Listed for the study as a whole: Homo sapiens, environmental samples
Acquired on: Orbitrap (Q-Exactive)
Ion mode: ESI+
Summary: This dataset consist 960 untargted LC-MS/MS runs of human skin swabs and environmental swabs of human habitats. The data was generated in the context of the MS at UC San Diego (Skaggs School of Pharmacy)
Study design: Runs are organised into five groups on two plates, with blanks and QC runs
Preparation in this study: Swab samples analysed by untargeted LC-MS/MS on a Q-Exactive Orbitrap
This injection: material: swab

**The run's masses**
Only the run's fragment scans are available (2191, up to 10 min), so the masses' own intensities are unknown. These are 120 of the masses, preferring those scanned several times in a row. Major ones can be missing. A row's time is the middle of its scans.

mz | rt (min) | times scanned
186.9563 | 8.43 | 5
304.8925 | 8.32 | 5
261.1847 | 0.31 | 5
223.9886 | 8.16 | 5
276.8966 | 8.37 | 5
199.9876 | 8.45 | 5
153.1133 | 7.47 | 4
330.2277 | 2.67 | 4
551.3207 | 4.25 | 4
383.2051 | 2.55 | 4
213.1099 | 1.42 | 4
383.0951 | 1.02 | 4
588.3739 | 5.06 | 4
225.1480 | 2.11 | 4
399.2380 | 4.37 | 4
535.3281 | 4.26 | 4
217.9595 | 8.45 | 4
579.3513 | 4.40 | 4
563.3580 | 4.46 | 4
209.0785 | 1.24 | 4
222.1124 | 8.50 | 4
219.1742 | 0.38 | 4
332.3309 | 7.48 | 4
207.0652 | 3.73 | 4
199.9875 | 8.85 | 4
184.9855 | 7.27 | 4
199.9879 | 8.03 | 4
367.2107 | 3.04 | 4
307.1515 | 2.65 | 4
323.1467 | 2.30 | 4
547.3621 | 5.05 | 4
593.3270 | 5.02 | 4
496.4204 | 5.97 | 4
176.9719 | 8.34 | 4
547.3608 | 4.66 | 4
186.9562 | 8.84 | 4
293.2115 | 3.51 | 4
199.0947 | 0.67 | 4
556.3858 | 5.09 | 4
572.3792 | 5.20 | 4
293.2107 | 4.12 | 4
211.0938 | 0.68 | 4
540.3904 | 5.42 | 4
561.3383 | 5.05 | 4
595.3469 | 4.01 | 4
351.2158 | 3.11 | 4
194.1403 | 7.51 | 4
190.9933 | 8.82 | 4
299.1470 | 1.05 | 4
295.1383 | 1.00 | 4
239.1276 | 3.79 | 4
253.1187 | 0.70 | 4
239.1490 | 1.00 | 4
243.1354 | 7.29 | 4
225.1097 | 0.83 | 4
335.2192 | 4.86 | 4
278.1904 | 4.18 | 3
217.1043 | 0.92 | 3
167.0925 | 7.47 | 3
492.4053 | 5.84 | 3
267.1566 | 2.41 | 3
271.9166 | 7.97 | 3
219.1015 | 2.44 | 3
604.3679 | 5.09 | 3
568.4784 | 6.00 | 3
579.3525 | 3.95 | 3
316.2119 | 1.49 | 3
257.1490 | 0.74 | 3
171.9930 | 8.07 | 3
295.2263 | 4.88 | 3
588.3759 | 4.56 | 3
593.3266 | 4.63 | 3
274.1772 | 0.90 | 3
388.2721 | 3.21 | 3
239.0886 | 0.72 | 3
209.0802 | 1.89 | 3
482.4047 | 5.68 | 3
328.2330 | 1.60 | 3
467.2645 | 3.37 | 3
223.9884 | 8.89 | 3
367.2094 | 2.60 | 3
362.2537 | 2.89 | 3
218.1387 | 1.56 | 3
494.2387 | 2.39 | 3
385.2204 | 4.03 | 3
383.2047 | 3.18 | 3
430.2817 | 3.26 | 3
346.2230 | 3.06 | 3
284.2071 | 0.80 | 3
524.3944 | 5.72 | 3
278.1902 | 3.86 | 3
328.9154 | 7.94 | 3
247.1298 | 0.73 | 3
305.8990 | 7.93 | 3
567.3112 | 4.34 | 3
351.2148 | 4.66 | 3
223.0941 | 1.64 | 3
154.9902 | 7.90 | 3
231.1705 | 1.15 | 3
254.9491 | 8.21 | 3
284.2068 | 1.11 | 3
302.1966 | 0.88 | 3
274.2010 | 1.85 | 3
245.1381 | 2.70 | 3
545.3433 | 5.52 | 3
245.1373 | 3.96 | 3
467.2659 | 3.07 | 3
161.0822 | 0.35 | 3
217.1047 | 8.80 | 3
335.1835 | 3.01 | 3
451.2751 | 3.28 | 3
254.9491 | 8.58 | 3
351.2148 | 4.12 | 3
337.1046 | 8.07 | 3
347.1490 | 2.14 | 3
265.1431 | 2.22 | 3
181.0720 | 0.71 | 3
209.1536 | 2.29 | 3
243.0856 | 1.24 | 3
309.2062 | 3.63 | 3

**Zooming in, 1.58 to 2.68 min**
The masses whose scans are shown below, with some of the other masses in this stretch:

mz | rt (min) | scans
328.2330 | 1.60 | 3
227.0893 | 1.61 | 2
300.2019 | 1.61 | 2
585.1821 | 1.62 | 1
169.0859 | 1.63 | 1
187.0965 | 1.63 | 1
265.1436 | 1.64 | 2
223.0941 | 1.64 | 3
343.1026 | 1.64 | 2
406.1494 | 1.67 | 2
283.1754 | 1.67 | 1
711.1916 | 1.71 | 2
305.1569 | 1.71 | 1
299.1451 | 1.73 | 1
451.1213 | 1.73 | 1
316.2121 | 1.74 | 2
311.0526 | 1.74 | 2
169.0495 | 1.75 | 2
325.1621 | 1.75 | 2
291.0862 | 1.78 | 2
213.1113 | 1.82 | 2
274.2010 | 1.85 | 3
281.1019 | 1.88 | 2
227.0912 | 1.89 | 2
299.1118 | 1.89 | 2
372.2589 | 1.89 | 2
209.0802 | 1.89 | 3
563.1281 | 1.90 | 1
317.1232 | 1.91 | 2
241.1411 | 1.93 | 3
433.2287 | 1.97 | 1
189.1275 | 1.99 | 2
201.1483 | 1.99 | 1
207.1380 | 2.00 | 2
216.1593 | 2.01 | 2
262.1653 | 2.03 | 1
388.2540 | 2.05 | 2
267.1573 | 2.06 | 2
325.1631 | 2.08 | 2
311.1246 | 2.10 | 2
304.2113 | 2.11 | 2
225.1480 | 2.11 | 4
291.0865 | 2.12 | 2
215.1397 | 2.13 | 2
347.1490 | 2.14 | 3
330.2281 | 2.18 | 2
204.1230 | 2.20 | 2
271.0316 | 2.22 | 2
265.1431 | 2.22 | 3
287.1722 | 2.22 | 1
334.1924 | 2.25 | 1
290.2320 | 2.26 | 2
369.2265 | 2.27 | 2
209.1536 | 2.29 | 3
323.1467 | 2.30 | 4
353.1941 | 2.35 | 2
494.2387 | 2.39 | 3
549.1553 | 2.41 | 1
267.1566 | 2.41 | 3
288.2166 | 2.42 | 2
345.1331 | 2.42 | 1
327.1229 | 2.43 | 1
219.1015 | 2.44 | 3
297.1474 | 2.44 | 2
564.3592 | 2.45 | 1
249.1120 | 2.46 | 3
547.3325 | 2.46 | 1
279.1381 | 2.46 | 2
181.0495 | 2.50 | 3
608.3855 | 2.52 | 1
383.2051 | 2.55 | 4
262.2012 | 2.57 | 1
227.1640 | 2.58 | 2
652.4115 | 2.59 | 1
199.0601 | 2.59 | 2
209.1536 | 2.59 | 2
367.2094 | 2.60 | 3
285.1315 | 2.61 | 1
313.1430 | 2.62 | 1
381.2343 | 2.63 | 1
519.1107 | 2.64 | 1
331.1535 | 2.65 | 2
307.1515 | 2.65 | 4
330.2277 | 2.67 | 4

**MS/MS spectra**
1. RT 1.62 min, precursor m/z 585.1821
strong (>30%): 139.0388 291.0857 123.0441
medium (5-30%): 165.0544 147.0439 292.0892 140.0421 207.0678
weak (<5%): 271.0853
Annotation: Composition C26H33O15+; not identified further. Confidence 1.00.
Peaks:
  123.0441 = C7H7O2+
  139.0388 = C7H7O3+
  147.0439 = C9H7O2+
  165.0544 = C9H9O3+
  291.0857 = C15H15O6+

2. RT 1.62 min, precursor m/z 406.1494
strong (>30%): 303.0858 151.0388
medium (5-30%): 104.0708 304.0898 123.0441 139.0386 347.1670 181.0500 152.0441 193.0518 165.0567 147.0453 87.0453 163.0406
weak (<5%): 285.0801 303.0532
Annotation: Likely formula C20H23NO8 ([M+H]+, ion C20H24NO8+). Confidence 0.95. Class: Flavonoids.
Possible structures for C20H23NO8 [M+H]+ (probability):
  O=C(O)CCCNCc1c(O)cc(O)c2c1OC(c1ccc(O)c(O)c1)C(O)C2 (in silico): 20%
  none of these: 80%
Peaks:
  104.0708 = C4H10NO2+
  123.0441 = C7H7O2+
  139.0386 = C7H7O3+
  151.0388 = C8H7O3+
  181.0500 = C9H9O4+
  303.0858 = C16H15O6+ (C4H9NO2 lost)

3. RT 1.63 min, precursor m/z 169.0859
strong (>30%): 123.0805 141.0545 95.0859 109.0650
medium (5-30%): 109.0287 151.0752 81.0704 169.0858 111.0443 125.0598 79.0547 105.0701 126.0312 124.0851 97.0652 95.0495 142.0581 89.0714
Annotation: Composition C9H13O3+; not identified further. Confidence 1.00.
Peaks:
  79.0547 = C6H7+ (C3H6O3 lost)
  81.0704 = C6H9+ (C3H4O3 lost)
  95.0495 = C6H7O+ (C3H6O2 lost)
  95.0859 = C7H11+ (C2H2O3 lost)
  97.0652 = C6H9O+ (C3H4O2 lost)
  105.0701 = C8H9+ (CH2O2 + H2O lost)
  109.0287 = C6H5O2+ (C3H8O lost)
  109.0650 = C7H9O+ (C2H4O2 lost)
  111.0443 = C6H7O2+ (C3H6O lost)
  125.0598 = C7H9O2+ (C2H4O lost)
  126.0312 = C6H6O3+•
  141.0545 = C7H9O3+ (C2H4 lost)
  151.0752 = C9H11O2+ (H2O lost)
  169.0858 = precursor

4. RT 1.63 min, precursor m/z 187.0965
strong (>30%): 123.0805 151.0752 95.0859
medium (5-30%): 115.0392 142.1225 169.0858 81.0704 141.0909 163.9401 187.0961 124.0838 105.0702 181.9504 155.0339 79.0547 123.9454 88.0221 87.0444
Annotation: Likely formula C9H14O4 ([M+H]+, ion C9H15O4+). Confidence 0.93.
Peaks:
  79.0547 = C6H7+ (C3H8O4 lost)
  81.0704 = C6H9+ (C3H6O4 lost)
  87.0444 = C4H7O2+ (C5H8O2 lost)
  95.0859 = C7H11+ (C2H4O4 lost)
  105.0702 = C8H9+
  115.0392 = C5H7O3+ (C4H8O lost)
  141.0909 = C8H13O2+ (CH2O2 lost)
  151.0752 = C9H11O2+ (2 H2O lost)
  169.0858 = C9H13O3+ (H2O lost)
  187.0961 = precursor

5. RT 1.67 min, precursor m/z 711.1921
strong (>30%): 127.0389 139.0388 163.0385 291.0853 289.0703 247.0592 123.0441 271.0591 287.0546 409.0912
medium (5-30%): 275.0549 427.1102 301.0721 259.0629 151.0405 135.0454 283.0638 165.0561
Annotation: Likely formula C35H34O16 ([M+H]+, ion C35H35O16+). Confidence 0.97. Class: Flavonoids.
Possible structures for C35H34O16 [M+H]+ (probability):
  Oc1cc(O)c2c(c1)OC(c1ccc(O)c(O)c1)C(OC1OCC(O)C(O)C1O)C2c1c(O)cc(O)c2c1OC(c1ccc(O)c(O)c1)C(O)C2 (in silico): 16%
  Oc1cc(O)c2c(c1)OC(c1ccc(O)c(O)c1)C(O)C2c1c(OC2OCC(O)C(O)C2O)cc(O)c2c1OC(c1ccc(O)c(O)c1)C(O)C2: 6%
  none of these: 78%
Peaks:
  123.0441 = C7H7O2+
  127.0389 = C6H7O3+
  139.0388 = C7H7O3+
  163.0385 = C9H7O3+
  247.0592 = C13H11O5+
  271.0591 = C15H11O5+
  275.0549 = C14H11O6+
  287.0546 = C15H11O6+
  289.0703 = C15H13O6+
  291.0853 = C15H15O6+
  409.0912 = C22H17O8+

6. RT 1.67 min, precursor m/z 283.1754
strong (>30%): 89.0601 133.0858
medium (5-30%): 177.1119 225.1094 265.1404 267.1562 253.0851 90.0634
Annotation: [M+H]+, C12H26O7, OCCOCCOCCOCCOCCOCCO, Hexaethylene glycol [level 2] No standard was run, so an isomer is possible.
Peaks:
  89.0601 = C4H9O2+ from *CCOCCO
  133.0858 = C6H13O3+ from *CCOCCOCCO
  177.1119 = C8H17O4+ from *CCOCCOCCOCCO

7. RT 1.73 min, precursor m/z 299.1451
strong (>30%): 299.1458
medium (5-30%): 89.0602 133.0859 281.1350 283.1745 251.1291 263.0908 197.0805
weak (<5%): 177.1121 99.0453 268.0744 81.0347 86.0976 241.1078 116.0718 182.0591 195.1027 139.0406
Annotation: Neutral losses: H2O to 281.1350. Small ions: 133.0859 C6H13O3+, 89.0602 C4H9O2+. Ranked ion formulas (unconfirmed): C10H23N2O8+ 0.30.

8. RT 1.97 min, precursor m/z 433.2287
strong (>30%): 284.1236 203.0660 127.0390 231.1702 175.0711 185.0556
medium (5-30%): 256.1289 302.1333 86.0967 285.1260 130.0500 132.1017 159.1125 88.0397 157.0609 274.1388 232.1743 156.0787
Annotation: Likely formula C18H32N4O8 ([M+H]+, ion C18H33N4O8+). Confidence 0.98.
Peaks:
  86.0967 = C5H12N+
  88.0397 = C3H6NO2+
  127.0390 = C6H7O3+
  130.0500 = C5H8NO3+
  132.1017 = C6H14NO2+
  157.0609 = C6H9N2O3+
  159.1125 = C7H15N2O2+
  175.0711 = C6H11N2O4+
  185.0556 = C7H9N2O4+
  203.0660 = C7H11N2O5+
  231.1702 = C11H23N2O3+
  256.1289 = C11H18N3O4+ (C7H15NO4 lost)
  274.1388 = C11H20N3O5+ (C7H13NO3 lost)
  284.1236 = C12H18N3O5+ (C6H15NO3 lost)

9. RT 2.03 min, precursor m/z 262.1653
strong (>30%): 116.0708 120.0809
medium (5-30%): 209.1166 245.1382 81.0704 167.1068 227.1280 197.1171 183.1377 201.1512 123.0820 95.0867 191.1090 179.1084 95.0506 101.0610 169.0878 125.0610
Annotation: Ion formula probably C12H24NO5+. Confidence 0.59.
Peaks:
  81.0704 = C6H9+ (C6H15NO5 lost)
  116.0708 = C5H10NO2+ (C7H14O3 lost)
  120.0809 = C8H10N+
  167.1068 = C10H15O2+
  183.1377 = C11H19O2+ (CH5NO3 lost)
  197.1171 = C11H17O3+
  209.1166 = C12H17O3+ (2 H2O + NH3 lost)
  227.1280 = C12H19O4+ (H2O + NH3 lost)
  245.1382 = C12H21O5+ (NH3 lost)

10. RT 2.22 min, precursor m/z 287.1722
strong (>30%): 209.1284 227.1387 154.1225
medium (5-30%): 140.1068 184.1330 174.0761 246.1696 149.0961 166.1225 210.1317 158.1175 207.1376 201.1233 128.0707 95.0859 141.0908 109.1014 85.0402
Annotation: Small ions: 166.1225 C10H16NO+, 158.1175 C8H16NO2+, 154.1225 C9H16NO+, 149.0961 C10H13O+, 141.0908 C8H13O2+, 140.1068 C8H14NO+, 128.0707 C6H10NO2+, 109.1014 C8H13+, 95.0859 C7H11+, 85.0402 C3H5N2O+.

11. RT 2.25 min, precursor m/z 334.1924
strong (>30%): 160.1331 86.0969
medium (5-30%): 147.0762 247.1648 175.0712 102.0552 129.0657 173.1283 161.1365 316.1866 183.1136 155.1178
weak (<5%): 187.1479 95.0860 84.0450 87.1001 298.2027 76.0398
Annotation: Small ions: 102.0552 C4H8NO2+, 86.0969 C5H12N+. Ranked ion formulas (unconfirmed): C19H29NO2P+ 0.54. Top candidate: [M+H]+ of C19H28NO2P.

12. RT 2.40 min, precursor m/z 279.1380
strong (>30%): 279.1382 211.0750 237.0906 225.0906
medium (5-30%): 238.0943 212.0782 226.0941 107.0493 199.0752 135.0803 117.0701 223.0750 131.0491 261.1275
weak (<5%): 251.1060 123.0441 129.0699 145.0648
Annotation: Composition C19H19O2+; not identified further. Confidence 0.99.
Peaks:
  107.0493 = C7H7O+ (C12H12O lost)
  117.0701 = C9H9+ (C10H10O2 lost)
  123.0441 = C7H7O2+ (C12H12 lost)
  129.0699 = C10H9+ (C9H10O2 lost)
  131.0491 = C9H7O+ (C10H12O lost)
  135.0803 = C9H11O+ (C10H8O lost)
  145.0648 = C10H9O+ (C9H10O lost)
  199.0752 = C13H11O2+ (C6H8 lost)
  211.0750 = C14H11O2+ (C5H8 lost)
  223.0750 = C15H11O2+ (C4H8 lost)
  225.0906 = C15H13O2+ (C4H6 lost)
  237.0906 = C16H13O2+ (C3H6 lost)
  251.1060 = C17H15O2+ (C2H4 lost)
  261.1275 = C19H17O+ (H2O lost)
  279.1382 = precursor

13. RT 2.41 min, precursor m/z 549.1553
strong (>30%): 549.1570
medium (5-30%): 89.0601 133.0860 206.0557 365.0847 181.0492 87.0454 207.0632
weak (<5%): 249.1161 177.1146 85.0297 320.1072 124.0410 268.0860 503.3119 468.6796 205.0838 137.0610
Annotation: Likely formula C24H30O13 ([M+Na]+, ion C24H30NaO13+). Confidence 0.93.
Possible structures for C24H30O13 [M+Na]+ (probability):
  COc1cc(C(=O)OCC2OC(Oc3c(OC)cc(CO)cc3OC)C(O)C(O)C2O)cc(OC)c1O (in silico): 18%
  COc1cc(C(=O)OCC2OC(Oc3cc(OC)c(OC)c(OC)c3)C(O)C(O)C2O)cc(OC)c1O: 4%
  none of these: 78%
Peaks:
  89.0601 = C4H9O2+
  133.0860 = C6H13O3+
  181.0492 = C9H9O4+
  205.0838 = C10H14NaO3+
  206.0557 = C9H11NaO4+•
  207.0632 = C9H12NaO4+
  365.0847 = C15H18NaO9+ (C9H12O4 lost)
  549.1570 = precursor

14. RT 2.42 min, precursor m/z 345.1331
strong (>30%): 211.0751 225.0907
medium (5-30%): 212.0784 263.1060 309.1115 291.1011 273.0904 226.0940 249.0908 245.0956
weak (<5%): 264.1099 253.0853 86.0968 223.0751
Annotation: Likely formula C19H20O6 ([M+H]+, ion C19H21O6+). Confidence 0.98.
Possible structures for C19H20O6 [M+H]+ (probability):
  carpinontriol B, O=C1CCc2ccc(O)c(c2)-c2cc(ccc2O)CC(O)C(O)C1O: 13%
  Carpinontriol A, O=C1CC(O)C(O)Cc2ccc(O)c(c2)-c2cc(ccc2O)CC1O: 11%
  O=C1CC(O)Cc2ccc(O)c(c2)-c2cc(ccc2O)CC(O)C1O: 4%
  none of these: 72%
Peaks:
  211.0751 = C14H11O2+ (C5H10O4 lost)
  223.0751 = C15H11O2+ (C4H10O4 lost)
  225.0907 = C15H13O2+ (C4H8O4 lost)
  245.0956 = C18H13O+
  249.0908 = C17H13O2+
  253.0853 = C16H13O3+ (C3H8O3 lost)
  263.1060 = C18H15O2+
  273.0904 = C19H13O2+
  291.1011 = C19H15O3+ (3 H2O lost)
  309.1115 = C19H17O4+ (2 H2O lost)

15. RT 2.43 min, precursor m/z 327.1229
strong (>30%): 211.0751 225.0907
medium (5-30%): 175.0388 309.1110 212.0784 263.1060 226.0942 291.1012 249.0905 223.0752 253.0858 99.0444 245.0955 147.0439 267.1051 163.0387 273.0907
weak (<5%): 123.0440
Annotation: Appears at about the same time as scan 14, and together they fit one molecule, C19H20O6, as [M+H]+ there and [M+H-H2O]+ here. That would make the ion C19H19O5+.
Peaks:
  99.0444 = C5H7O2+
  123.0440 = C7H7O2+
  147.0439 = C9H7O2+ (C10H12O3 lost)
  163.0387 = C9H7O3+ (C10H12O2 lost)
  175.0388 = C10H7O3+ (C9H12O2 lost)
  211.0751 = C14H11O2+ (C5H8O3 lost)
  223.0752 = C15H11O2+ (C4H8O3 lost)
  225.0907 = C15H13O2+ (C4H6O3 lost)
  245.0955 = C18H13O+
  249.0905 = C17H13O2+ (C2H6O3 lost)
  253.0858 = C16H13O3+ (C3H6O2 lost)
  263.1060 = C18H15O2+ (CH2O2 + H2O lost)
  273.0907 = C19H13O2+ (3 H2O lost)
  291.1012 = C19H15O3+ (2 H2O lost)
  309.1110 = C19H17O4+ (H2O lost)

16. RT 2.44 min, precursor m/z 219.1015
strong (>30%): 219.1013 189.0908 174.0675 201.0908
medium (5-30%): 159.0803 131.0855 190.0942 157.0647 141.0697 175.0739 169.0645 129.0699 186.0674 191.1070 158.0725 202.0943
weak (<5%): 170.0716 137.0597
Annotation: Composition C13H15O3+; not identified further. Confidence 1.00.
Peaks:
  129.0699 = C10H9+ (C3H6O3 lost)
  131.0855 = C10H11+ (C3H4O3 lost)
  137.0597 = C8H9O2+ (C5H6O lost)
  141.0697 = C11H9+ (C2H6O3 lost)
  157.0647 = C11H9O+ (C2H6O2 lost)
  159.0803 = C11H11O+ (C2H4O2 lost)
  169.0645 = C12H9O+
  174.0675 = C11H10O2+•
  186.0674 = C12H10O2+•
  189.0908 = C12H13O2+ (CH2O lost)
  191.1070 = C12H15O2+ (CO lost)
  201.0908 = C13H13O2+ (H2O lost)
  219.1013 = precursor

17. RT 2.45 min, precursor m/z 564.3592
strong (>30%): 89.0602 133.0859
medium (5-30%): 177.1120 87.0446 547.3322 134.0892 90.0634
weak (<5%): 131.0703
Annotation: Neutral formula C24H50O13 ([M+NH4]+); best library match dodecaethylene glycol, SMILES OCCOCCOCCOCCOCCOCCOCCOCCOCCOCCOCCOCCO.
Peaks:
  87.0446 = C4H7O2+
  89.0602 = C4H9O2+ from *CCOCCO
  131.0703 = C6H11O3+
  133.0859 = C6H13O3+ from *CCOCCOCCO
  177.1120 = C8H17O4+ from *CCOCCOCCOCCO
  547.3322 = C24H51O13+ (NH3 lost)

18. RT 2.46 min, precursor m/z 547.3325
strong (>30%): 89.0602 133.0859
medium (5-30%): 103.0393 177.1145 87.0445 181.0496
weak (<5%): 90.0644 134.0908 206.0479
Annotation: Appears at about the same time as scan 17, and the two masses fit one molecule, C24H50O13, as [M+NH4]+ there and [M+H]+ here. Likely dodecaethylene glycol, OCCOCCOCCOCCOCCOCCOCCOCCOCCOCCOCCOCCO (C24H50O13, [M+H]+). Confidence 0.82. Class: Organooxygen compounds.
Possible structures for C24H50O13 [M+H]+ (probability):
  dodecaethylene glycol, OCCOCCOCCOCCOCCOCCOCCOCCOCCOCCOCCOCCO: 82%
  none of these: 18%
Peaks:
  87.0445 = C4H7O2+
  89.0602 = C4H9O2+ from *CCOCCO
  103.0393 = C4H7O3+
  133.0859 = C6H13O3+ from *CCOCCOCCO
  181.0496 = C9H9O4+

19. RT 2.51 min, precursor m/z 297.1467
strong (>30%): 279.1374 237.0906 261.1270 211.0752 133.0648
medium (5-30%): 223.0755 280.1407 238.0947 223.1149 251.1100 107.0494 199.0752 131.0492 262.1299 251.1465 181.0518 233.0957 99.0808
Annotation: Likely formula C19H20O3 ([M+H]+, ion C19H21O3+). Confidence 0.96.
Peaks:
  99.0808 = C6H11O+ (C13H10O2 lost)
  107.0494 = C7H7O+ (C12H14O2 lost)
  131.0492 = C9H7O+ (C10H14O2 lost)
  133.0648 = C9H9O+ (C10H12O2 lost)
  199.0752 = C13H11O2+ (C6H10O lost)
  211.0752 = C14H11O2+ (C5H10O lost)
  223.0755 = C15H11O2+ (C4H10O lost)
  233.0957 = C17H13O+
  237.0906 = C16H13O2+ (C3H8O lost)
  261.1270 = C19H17O+ (2 H2O lost)
  279.1374 = C19H19O2+ (H2O lost)

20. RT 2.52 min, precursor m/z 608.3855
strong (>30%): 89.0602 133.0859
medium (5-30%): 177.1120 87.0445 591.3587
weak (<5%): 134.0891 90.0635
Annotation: [M+NH4]+ of HO-PEG13-OH (C26H54O14); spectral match. OCCOCCOCCOCCOCCOCCOCCOCCOCCOCCOCCOCCOCCO.
Peaks:
  87.0445 = C4H7O2+
  89.0602 = C4H9O2+ from *CCOCCO
  133.0859 = C6H13O3+ from *CCOCCOCCO
  177.1120 = C8H17O4+ from *CCOCCOCCOCCO

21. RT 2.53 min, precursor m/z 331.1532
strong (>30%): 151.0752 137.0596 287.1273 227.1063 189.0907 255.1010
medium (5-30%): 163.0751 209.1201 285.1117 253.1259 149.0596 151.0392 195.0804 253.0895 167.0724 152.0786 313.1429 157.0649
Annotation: Likely formula C19H22O5 ([M+H]+, ion C19H23O5+). Confidence 0.96.
Peaks:
  137.0596 = C8H9O2+ (C11H14O3 lost)
  149.0596 = C9H9O2+ (C10H14O3 lost)
  151.0392 = C8H7O3+ (C11H16O2 lost)
  151.0752 = C9H11O2+ (C10H12O3 lost)
  157.0649 = C11H9O+ (C8H14O4 lost)
  163.0751 = C10H11O2+ (C9H12O3 lost)
  189.0907 = C12H13O2+ (C7H10O3 lost)
  195.0804 = C14H11O+ (C5H12O4 lost)
  227.1063 = C15H15O2+ (C4H8O3 lost)
  255.1010 = C16H15O3+ (C3H8O2 lost)
  285.1117 = C17H17O4+ (C2H6O lost)
  287.1273 = C17H19O4+ (C2H4O lost)
  313.1429 = C19H21O4+ (H2O lost)

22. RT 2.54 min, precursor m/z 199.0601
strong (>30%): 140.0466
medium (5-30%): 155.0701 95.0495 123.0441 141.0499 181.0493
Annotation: C9H10O5, seen as [M+H]+. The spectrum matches Syringic acid, COc1cc(C(=O)O)cc(OC)c1O (MSI level 2). Compound class: Benzenoids / Benzene and substituted derivatives.
Peaks:
  95.0495 = C6H7O+ (C3H4O4 lost)
  123.0441 = C7H7O2+ (C2H4O3 lost)
  140.0466 = C7H8O3+•
  155.0701 = C8H11O3+ (CO2 lost)
  181.0493 = C9H9O4+ (H2O lost)

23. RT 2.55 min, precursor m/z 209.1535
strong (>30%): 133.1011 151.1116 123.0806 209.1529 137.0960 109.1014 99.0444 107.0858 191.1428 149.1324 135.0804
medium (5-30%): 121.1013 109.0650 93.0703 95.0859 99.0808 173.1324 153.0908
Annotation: Composition C13H21O2+; not identified further. Confidence 1.00.
Peaks:
  93.0703 = C7H9+ (C6H12O2 lost)
  95.0859 = C7H11+ (C6H10O2 lost)
  99.0444 = C5H7O2+ (C8H14 lost)
  99.0808 = C6H11O+ (C7H10O lost)
  107.0858 = C8H11+ (C5H10O2 lost)
  109.0650 = C7H9O+ (C6H12O lost)
  109.1014 = C8H13+ (C5H8O2 lost)
  133.1011 = C10H13+ (C3H8O2 lost)
  135.0804 = C9H11O+ (C4H10O lost)
  137.0960 = C9H13O+ (C4H8O lost)
  149.1324 = C11H17+ (C2H4O2 lost)
  151.1116 = C10H15O+ (C3H6O lost)
  153.0908 = C9H13O2+ (C4H8 lost)
  173.1324 = C13H17+ (2 H2O lost)
  191.1428 = C13H19O+ (H2O lost)
  209.1529 = precursor

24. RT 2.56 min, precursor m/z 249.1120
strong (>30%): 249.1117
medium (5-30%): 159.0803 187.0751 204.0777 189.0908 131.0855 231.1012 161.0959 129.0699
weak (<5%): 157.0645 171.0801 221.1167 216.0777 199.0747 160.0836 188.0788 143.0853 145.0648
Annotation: Composition C14H17O4+; not identified further. Confidence 1.00.
Peaks:
  129.0699 = C10H9+ (C4H8O4 lost)
  131.0855 = C10H11+ (C4H6O4 lost)
  143.0853 = C11H11+ (C3H6O4 lost)
  145.0648 = C10H9O+ (C4H8O3 lost)
  157.0645 = C11H9O+ (C3H8O3 lost)
  159.0803 = C11H11O+ (C3H6O3 lost)
  161.0959 = C11H13O+ (C3H4O3 lost)
  171.0801 = C12H11O+ (C2H6O3 lost)
  187.0751 = C12H11O2+ (C2H6O2 lost)
  189.0908 = C12H13O2+ (C2H4O2 lost)
  199.0747 = C13H11O2+
  204.0777 = C12H12O3+•
  216.0777 = C13H12O3+•
  221.1167 = C13H17O3+ (CO lost)
  231.1012 = C14H15O3+ (H2O lost)
  249.1117 = precursor

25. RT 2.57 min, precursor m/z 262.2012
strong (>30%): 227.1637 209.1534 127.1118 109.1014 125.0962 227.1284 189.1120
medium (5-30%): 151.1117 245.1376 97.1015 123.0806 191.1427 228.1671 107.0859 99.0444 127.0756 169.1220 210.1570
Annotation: Likely formula C13H24O4 ([M+NH4]+, ion C13H28NO4+). Confidence 0.96.
Peaks:
  97.1015 = C7H13+ (C6H15NO4 lost)
  99.0444 = C5H7O2+
  107.0859 = C8H11+
  109.1014 = C8H13+
  127.0756 = C7H11O2+
  127.1118 = C8H15O+ (C5H13NO3 lost)
  151.1117 = C10H15O+
  169.1220 = C10H17O2+
  189.1120 = C9H17O4+ (C4H11N lost)
  191.1427 = C13H19O+
  209.1534 = C13H21O2+ (2 H2O + NH3 lost)
  227.1637 = C13H23O3+ (H2O + NH3 lost)

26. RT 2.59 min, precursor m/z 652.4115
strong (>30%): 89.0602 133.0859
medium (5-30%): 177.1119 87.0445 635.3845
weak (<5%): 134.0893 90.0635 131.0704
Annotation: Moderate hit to HO-PEG14-OH, C(COCCOCCOCCOCCO)OCCOCCOCCOCCOCCOCCOCCOCCOCCO; C28H58O15 as [M+NH4]+. The formula is firmer than the structure.
Peaks:
  87.0445 = C4H7O2+
  89.0602 = C4H9O2+
  131.0704 = C6H11O3+
  133.0859 = C6H13O3+
  177.1119 = C8H17O4+

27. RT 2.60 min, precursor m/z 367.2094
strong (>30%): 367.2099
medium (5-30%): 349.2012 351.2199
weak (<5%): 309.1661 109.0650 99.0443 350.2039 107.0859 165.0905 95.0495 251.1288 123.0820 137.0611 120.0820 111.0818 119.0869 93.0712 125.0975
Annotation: Small ions: 109.0650 C7H9O+, 107.0859 C8H11+, 99.0443 C5H7O2+, 95.0495 C6H7O+.

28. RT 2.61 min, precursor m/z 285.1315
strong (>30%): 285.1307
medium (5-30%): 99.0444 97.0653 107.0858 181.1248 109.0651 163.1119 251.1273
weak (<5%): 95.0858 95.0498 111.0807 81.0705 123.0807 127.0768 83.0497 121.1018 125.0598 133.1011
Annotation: Ion formula probably C12H22NaO6+. A better scan would help confirm this.

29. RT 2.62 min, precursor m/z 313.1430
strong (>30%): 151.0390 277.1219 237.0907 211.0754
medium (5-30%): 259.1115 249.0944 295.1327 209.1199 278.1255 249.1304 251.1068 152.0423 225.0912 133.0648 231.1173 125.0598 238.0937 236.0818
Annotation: Composition C19H21O4+; not identified further. Confidence 0.98.
Peaks:
  125.0598 = C7H9O2+ (C12H12O2 lost)
  133.0648 = C9H9O+ (C10H12O3 lost)
  151.0390 = C8H7O3+ (C11H14O lost)
  211.0754 = C14H11O2+ (C5H10O2 lost)
  225.0912 = C15H13O2+ (C4H8O2 lost)
  231.1173 = C18H15+
  237.0907 = C16H13O2+ (C3H8O2 lost)
  251.1068 = C17H15O2+ (C2H6O2 lost)
  259.1115 = C19H15O+ (3 H2O lost)
  277.1219 = C19H17O2+ (2 H2O lost)
  295.1327 = C19H19O3+ (H2O lost)

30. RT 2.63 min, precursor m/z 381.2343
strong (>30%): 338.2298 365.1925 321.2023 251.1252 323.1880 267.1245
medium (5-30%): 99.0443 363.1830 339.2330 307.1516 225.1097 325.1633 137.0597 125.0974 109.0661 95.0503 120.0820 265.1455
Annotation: Neutral losses: HNCO to 338.2298. Small ions: 99.0443 C5H7O2+.

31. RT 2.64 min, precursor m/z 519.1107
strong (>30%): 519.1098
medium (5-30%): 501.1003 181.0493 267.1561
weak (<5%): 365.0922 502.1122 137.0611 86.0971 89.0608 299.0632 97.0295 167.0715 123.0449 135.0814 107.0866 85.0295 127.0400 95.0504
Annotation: Neutral losses: H2O to 501.1003. Small ions: 86.0971 C5H12N+.

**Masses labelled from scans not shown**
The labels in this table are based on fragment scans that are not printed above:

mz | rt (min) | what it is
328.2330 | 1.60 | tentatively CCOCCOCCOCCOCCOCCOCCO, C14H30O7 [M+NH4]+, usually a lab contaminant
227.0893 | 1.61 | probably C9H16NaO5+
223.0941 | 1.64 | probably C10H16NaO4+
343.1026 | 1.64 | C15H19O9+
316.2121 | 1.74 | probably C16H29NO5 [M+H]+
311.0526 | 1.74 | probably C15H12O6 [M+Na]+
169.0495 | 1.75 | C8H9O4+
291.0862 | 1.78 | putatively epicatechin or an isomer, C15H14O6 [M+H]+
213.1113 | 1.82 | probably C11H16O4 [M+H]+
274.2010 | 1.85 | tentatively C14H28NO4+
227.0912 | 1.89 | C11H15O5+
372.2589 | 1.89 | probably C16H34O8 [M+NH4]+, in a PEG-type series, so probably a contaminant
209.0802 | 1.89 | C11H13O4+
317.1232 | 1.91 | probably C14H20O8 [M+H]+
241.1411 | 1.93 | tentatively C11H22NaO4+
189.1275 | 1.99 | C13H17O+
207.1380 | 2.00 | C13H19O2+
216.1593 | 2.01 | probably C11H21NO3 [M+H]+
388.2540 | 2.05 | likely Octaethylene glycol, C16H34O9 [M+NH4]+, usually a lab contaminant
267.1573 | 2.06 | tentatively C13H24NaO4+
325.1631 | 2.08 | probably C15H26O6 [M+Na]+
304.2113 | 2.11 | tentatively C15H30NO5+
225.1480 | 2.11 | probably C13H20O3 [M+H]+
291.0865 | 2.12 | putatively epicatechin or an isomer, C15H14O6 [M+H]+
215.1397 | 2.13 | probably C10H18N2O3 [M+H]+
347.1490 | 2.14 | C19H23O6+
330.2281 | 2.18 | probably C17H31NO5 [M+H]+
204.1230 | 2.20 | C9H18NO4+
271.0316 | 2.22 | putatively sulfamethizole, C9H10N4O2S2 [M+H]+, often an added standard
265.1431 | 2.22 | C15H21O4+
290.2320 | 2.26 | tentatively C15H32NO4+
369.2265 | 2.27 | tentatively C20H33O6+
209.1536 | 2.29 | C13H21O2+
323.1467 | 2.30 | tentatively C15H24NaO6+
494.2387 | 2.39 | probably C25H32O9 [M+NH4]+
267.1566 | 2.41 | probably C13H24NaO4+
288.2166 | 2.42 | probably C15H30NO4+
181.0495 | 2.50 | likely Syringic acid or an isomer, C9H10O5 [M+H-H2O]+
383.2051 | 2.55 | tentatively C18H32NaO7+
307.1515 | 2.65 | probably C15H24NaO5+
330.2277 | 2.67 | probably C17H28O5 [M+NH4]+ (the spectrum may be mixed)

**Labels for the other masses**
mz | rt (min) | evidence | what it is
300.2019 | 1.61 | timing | probably [M+NH4]+ of the molecule that gives 283.1754 (putatively Hexaethylene glycol), usually a lab contaminant
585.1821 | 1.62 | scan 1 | C26H33O15+
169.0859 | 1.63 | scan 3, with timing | probably [M+H-H2O]+ of the molecule that gives 187.0965 (C9H14O4)
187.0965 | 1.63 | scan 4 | probably C9H14O4 [M+H]+
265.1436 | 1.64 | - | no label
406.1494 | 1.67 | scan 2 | probably C20H23NO8 [M+H]+
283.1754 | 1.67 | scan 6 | putatively Hexaethylene glycol, C12H26O7 [M+H]+, usually a lab contaminant
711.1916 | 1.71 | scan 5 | probably C35H34O16 [M+H]+
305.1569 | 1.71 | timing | probably [M+Na]+ of the molecule that gives 283.1754 (putatively Hexaethylene glycol), usually a lab contaminant
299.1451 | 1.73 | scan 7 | no label
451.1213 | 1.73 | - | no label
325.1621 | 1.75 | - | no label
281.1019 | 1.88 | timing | probably [M+H-2H2O]+ of the molecule that gives 317.1232 (C14H20O8)
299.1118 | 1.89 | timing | probably [M+H-H2O]+ of the molecule that gives 317.1232 (C14H20O8)
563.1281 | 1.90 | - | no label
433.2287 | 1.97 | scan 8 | probably C18H32N4O8 [M+H]+
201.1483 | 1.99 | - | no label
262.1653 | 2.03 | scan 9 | tentatively C12H24NO5+
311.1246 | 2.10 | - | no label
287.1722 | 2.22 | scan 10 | no label
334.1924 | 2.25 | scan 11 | no label
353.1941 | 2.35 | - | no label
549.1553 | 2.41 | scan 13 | probably C24H30O13 [M+Na]+
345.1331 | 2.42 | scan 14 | probably C19H20O6 [M+H]+
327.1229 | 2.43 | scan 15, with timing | probably [M+H-H2O]+ of the molecule that gives 345.1331 (C19H20O6)
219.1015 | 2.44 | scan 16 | C13H15O3+
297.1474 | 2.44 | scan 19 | probably C19H20O3 [M+H]+
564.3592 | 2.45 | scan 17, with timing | probably [M+NH4]+ of the molecule that gives 547.3325 (likely dodecaethylene glycol), usually a lab contaminant
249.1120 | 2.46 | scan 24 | C14H17O4+
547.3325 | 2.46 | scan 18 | likely dodecaethylene glycol, C24H50O13 [M+H]+, usually a lab contaminant
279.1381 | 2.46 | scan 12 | C19H19O2+
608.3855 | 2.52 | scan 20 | putatively HO-PEG13-OH, C26H54O14 [M+NH4]+, usually a lab contaminant
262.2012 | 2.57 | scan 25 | probably C13H24O4 [M+NH4]+
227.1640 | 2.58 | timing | probably [M+H-H2O]+ of the molecule that gives 262.2012 (C13H24O4)
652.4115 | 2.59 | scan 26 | tentatively HO-PEG14-OH or an isomer, C28H58O15 [M+NH4]+, usually a lab contaminant
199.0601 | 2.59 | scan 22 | putatively Syringic acid, C9H10O5 [M+H]+
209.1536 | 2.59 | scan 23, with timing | probably [M+H-2H2O]+ of the molecule that gives 262.2012 (C13H24O4)
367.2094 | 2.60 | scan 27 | no label
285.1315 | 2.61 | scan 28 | tentatively C12H22NaO6+
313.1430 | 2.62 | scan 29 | C19H21O4+
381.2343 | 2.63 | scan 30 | no label
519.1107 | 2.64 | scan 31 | no label
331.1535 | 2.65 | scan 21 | probably C19H22O5 [M+H]+

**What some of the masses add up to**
- At 1.63 min, 2 masses probably come from one molecule, C9H14O4: 187.0965 [M+H]+ and 169.0859 [M+H-H2O]+.
- At 1.67 min, 3 masses probably come from one molecule, putatively Hexaethylene glycol (C12H26O7), usually a lab contaminant: 283.1754 [M+H]+, 305.1569 [M+Na]+ and 300.2019 [M+NH4]+.
- At 1.91 min, 3 masses probably come from one molecule, C14H20O8: 317.1232 [M+H]+, 299.1118 [M+H-H2O]+ and 281.1019 [M+H-2H2O]+.
- At 2.42 min, 2 masses probably come from one molecule, C19H20O6: 345.1331 [M+H]+ and 327.1229 [M+H-H2O]+.
- At 2.46 min, 2 masses probably come from one molecule, likely dodecaethylene glycol (C24H50O13), usually a lab contaminant: 547.3325 [M+H]+ and 564.3592 [M+NH4]+.
- At 2.57 min, 3 masses probably come from one molecule, C13H24O4: 262.2012 [M+NH4]+, 227.1640 [M+H-H2O]+ and 209.1536 [M+H-2H2O]+.